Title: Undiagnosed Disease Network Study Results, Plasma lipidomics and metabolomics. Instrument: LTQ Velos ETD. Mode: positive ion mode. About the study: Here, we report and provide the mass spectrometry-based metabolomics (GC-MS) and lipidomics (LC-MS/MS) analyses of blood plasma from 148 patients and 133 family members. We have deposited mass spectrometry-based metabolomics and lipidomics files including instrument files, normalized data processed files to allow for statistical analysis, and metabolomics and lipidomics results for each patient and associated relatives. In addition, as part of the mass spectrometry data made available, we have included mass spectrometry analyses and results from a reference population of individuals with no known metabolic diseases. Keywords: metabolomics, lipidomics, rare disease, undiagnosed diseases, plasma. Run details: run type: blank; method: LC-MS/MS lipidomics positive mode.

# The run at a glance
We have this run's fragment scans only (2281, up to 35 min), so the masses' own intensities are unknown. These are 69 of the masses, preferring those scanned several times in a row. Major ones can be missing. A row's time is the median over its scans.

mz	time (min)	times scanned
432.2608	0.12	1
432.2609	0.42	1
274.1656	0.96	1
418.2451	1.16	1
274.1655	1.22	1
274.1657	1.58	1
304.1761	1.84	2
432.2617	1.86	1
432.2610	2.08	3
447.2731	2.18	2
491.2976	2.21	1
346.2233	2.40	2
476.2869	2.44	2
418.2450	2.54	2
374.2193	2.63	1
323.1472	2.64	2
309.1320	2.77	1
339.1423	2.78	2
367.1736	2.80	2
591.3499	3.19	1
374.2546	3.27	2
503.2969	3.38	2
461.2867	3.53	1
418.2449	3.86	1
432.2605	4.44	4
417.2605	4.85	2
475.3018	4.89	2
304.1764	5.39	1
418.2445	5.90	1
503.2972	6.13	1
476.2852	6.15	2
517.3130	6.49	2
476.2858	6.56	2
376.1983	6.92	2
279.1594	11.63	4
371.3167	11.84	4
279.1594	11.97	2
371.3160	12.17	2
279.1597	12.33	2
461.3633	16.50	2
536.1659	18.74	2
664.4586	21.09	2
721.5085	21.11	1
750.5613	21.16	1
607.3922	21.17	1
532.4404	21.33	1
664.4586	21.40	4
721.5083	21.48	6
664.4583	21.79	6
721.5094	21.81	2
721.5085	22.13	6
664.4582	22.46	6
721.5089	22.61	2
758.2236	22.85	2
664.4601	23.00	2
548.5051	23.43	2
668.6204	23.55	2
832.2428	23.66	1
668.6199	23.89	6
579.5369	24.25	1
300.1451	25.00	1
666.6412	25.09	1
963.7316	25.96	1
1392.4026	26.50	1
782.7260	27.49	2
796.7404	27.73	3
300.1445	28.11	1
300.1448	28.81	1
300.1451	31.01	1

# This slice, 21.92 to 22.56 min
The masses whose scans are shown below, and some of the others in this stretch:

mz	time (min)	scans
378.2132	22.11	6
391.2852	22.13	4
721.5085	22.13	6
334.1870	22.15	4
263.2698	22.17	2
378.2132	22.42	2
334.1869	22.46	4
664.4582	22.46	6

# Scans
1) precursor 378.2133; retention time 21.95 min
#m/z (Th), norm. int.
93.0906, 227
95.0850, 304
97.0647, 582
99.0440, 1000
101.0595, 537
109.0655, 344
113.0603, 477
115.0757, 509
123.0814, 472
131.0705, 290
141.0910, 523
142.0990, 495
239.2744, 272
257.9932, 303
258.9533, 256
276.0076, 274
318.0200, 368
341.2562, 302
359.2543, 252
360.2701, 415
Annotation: Ion formula probably C17H32NO8+. This spectrum alone may not be enough to confirm it. (p = 0.72).
Fragment ions: 141.0910 C8H13O2+ | 131.0705 C6H11O3+ | 123.0814 C8H11O+ | 115.0757 C6H11O2+ | 113.0603 C6H9O2+ | 109.0655 C7H9O+ | 101.0595 C5H9O2+ | 99.0440 C5H7O2+ | 97.0647 C6H9O+ | 95.0850 C7H11+

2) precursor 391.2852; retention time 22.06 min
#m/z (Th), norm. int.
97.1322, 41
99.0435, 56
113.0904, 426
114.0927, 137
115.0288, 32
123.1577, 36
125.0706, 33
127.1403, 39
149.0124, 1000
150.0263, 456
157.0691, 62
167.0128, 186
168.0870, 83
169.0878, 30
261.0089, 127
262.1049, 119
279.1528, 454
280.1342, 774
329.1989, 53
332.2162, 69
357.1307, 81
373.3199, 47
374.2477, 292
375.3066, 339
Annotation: Ion formula probably C24H39O4+. Much of the strong signal is not assigned to this ion.

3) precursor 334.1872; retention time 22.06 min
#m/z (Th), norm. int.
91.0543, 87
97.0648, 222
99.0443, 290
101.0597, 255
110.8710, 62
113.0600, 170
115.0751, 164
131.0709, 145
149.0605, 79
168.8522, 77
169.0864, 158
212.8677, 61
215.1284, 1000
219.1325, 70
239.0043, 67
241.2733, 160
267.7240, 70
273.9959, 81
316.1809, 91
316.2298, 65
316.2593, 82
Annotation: Ion formula probably C15H28NO7+. A better scan would help confirm this. (p = 0.69).
Fragment ions: 215.1284 C11H19O4+ loss of C4H9NO3 | 169.0864 C9H13O3+ loss of C6H15NO4 | 149.0605 C9H9O2+ | 131.0709 C6H11O3+ | 115.0751 C6H11O2+ | 113.0600 C6H9O2+ | 101.0597 C5H9O2+ | 99.0443 C5H7O2+ | 97.0648 C6H9O+ | 91.0543 C7H7+

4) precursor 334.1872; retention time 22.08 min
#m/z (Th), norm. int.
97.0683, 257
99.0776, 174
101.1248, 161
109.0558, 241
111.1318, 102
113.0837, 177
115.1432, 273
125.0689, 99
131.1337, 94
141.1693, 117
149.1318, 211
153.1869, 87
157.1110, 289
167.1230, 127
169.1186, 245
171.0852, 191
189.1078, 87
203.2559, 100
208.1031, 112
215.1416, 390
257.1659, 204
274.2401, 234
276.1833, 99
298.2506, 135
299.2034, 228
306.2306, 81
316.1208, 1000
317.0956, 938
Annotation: Ion formula probably C15H28NO7+. A better scan would help confirm this.

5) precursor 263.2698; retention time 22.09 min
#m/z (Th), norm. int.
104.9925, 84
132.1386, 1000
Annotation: Ion formula probably C14H35N2O2+. (p = 0.74).
Fragment ions: 132.1386 C7H18NO+ loss of C7H17NO

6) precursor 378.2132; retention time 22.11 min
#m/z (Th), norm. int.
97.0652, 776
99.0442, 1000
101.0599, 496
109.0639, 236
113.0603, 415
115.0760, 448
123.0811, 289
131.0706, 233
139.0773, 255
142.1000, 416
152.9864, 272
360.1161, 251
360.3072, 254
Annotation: Ion formula probably C17H32NO8+. A better scan would help confirm this. (p = 0.79).
Fragment ions: 131.0706 C6H11O3+ | 123.0811 C8H11O+ | 115.0760 C6H11O2+ | 113.0603 C6H9O2+ | 101.0599 C5H9O2+ | 99.0442 C5H7O2+ | 97.0652 C6H9O+

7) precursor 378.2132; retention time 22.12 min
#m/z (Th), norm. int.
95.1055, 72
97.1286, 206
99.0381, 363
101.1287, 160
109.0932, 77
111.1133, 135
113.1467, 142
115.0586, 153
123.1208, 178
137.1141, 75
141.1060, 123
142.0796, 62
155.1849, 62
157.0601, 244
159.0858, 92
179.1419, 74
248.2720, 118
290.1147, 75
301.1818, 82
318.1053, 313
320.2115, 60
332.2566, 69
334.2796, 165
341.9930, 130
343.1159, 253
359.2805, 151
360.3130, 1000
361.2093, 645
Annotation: Ion formula probably C17H32NO8+. A better scan would help confirm this.

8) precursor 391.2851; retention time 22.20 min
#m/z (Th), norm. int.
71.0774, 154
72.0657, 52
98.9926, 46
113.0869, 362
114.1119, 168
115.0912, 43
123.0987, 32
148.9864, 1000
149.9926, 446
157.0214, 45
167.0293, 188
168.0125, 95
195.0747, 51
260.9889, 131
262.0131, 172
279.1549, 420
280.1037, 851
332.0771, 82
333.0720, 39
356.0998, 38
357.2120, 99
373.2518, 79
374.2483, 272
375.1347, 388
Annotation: Ion formula probably C24H39O4+. Much of the strong signal is not assigned to this ion.

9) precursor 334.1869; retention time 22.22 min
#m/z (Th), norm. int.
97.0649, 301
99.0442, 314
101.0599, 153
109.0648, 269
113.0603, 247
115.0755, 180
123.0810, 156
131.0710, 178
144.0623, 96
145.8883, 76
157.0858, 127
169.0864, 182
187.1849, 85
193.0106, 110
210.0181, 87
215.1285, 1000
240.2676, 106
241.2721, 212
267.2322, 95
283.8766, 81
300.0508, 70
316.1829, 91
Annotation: Ion formula probably C15H28NO7+. A better scan would help confirm this. (p = 0.70).
Fragment ions: 215.1285 C11H19O4+ loss of C4H9NO3 | 169.0864 C9H13O3+ loss of C6H15NO4 | 157.0858 C8H13O3+ loss of C7H15NO4 | 131.0710 C6H11O3+ | 123.0810 C8H11O+ | 115.0755 C6H11O2+ | 113.0603 C6H9O2+ | 109.0648 C7H9O+ | 101.0599 C5H9O2+ | 99.0442 C5H7O2+ | 97.0649 C6H9O+

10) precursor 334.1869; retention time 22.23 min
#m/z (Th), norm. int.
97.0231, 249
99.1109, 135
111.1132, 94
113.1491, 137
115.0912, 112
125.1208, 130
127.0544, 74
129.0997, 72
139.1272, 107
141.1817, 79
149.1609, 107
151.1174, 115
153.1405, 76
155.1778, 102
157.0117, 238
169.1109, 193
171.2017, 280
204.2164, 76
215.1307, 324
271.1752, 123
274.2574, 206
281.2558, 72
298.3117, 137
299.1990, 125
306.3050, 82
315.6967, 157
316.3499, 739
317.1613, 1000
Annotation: Ion formula probably C15H28NO7+. A better scan would help confirm this.

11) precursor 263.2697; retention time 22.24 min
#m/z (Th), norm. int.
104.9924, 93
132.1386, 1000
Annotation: Ion formula probably C14H35N2O2+. (p = 0.74).
Fragment ions: 132.1386 C7H18NO+ loss of C7H17NO

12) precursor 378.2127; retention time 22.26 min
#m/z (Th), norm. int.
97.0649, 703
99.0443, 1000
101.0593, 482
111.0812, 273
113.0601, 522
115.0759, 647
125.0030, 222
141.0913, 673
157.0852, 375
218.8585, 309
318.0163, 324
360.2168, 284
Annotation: Ion formula probably C17H32NO8+. A better scan would help confirm this. (p = 0.79).
Fragment ions: 141.0913 C8H13O2+ | 115.0759 C6H11O2+ | 113.0601 C6H9O2+ | 111.0812 C7H11O+ | 101.0593 C5H9O2+ | 99.0443 C5H7O2+ | 97.0649 C6H9O+

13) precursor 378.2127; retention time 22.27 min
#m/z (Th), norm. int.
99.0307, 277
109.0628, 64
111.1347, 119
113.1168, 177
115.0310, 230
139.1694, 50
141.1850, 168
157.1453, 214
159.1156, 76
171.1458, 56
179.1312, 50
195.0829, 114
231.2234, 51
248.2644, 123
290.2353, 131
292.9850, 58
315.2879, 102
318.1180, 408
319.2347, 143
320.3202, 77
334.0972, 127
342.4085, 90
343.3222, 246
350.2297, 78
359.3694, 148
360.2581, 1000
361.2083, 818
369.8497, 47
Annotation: Ion formula probably C17H32NO8+. A better scan would help confirm this.

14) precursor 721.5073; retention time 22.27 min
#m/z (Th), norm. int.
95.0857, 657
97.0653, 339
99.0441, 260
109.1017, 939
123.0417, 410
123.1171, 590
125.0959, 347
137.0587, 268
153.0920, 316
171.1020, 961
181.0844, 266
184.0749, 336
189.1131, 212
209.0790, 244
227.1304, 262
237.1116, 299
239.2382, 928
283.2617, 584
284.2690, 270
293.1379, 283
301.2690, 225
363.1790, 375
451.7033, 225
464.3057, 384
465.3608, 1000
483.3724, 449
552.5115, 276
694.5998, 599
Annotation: Fragments with one fitting formula: 171.1020 C9H15O3+, 125.0959 C8H13O+, 123.1171 C9H15+, 109.1017 C8H13+, 99.0441 C5H7O2+, 97.0653 C6H9O+, 95.0857 C7H11+.

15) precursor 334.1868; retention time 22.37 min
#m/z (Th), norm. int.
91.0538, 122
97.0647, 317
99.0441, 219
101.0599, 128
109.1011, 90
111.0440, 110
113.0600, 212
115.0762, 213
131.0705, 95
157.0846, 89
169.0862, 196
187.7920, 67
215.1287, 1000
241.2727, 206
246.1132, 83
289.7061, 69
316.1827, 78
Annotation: Ion formula probably C15H28NO7+. A better scan would help confirm this. (p = 0.70).
Fragment ions: 246.1132 C14H16NO3+ | 215.1287 C11H19O4+ loss of C4H9NO3 | 169.0862 C9H13O3+ loss of C6H15NO4 | 131.0705 C6H11O3+ | 115.0762 C6H11O2+ | 113.0600 C6H9O2+ | 111.0440 C6H7O2+ | 109.1011 C8H13+ | 101.0599 C5H9O2+ | 99.0441 C5H7O2+ | 97.0647 C6H9O+ | 91.0538 C7H7+

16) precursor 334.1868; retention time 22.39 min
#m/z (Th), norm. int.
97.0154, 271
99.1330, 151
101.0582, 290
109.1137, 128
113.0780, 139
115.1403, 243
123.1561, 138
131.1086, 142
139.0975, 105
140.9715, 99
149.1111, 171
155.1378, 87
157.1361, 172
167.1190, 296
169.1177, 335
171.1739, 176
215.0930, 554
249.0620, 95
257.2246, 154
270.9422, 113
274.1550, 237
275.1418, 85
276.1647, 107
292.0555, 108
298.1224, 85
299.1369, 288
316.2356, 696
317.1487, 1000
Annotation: Ion formula probably C15H28NO7+.

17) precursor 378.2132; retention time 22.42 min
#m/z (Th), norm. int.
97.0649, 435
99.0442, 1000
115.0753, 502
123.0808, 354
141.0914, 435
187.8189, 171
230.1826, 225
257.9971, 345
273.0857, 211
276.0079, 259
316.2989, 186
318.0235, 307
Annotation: Ion formula probably C17H32NO8+. (p = 0.64).
Fragment ions: 141.0914 C8H13O2+ | 123.0808 C8H11O+ | 115.0753 C6H11O2+ | 99.0442 C5H7O2+ | 97.0649 C6H9O+

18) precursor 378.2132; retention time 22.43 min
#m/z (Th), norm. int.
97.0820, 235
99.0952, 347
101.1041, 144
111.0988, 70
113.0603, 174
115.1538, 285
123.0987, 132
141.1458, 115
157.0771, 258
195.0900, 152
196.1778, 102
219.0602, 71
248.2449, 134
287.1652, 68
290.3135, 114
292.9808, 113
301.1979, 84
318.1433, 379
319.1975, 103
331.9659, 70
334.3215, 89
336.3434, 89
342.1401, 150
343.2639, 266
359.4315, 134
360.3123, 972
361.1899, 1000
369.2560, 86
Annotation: Ion formula probably C17H32NO8+. A better scan would help confirm this.

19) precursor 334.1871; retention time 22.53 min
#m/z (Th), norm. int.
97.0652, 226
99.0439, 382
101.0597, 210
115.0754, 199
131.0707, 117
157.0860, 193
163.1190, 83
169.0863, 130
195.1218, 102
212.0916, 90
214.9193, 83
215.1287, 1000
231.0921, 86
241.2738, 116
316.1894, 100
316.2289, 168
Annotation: Ranked ion formulas (unconfirmed): C15H28NO7+ 0.65. Assuming C15H28NO7+: fragment formulas: 215.1287 C11H19O4+, 169.0863 C9H13O3+, 157.0860 C8H13O3+, 131.0707 C6H11O3+, 115.0754 C6H11O2+, 101.0597 C5H9O2+, 99.0439 C5H7O2+, 97.0652 C6H9O+.

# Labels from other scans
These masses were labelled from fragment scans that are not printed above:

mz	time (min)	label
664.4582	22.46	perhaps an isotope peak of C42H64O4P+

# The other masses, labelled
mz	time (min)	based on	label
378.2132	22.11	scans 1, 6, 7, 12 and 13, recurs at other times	tentatively C17H32NO8+ (perhaps background, or a peak's tail)
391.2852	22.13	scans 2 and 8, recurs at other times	tentatively C24H39O4+ (the spectrum may be mixed) (perhaps background, or a peak's tail)
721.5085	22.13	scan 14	unassigned
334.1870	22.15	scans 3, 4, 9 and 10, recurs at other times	tentatively C15H28NO7+ (perhaps background, or a peak's tail)
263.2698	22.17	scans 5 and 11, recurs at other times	tentatively C14H35N2O2+ (perhaps background, or a peak's tail)
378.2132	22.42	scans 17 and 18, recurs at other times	tentatively C17H32NO8+ (perhaps background, or a peak's tail)
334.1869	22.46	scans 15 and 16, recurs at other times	tentatively C15H28NO7+ (perhaps background, or a peak's tail)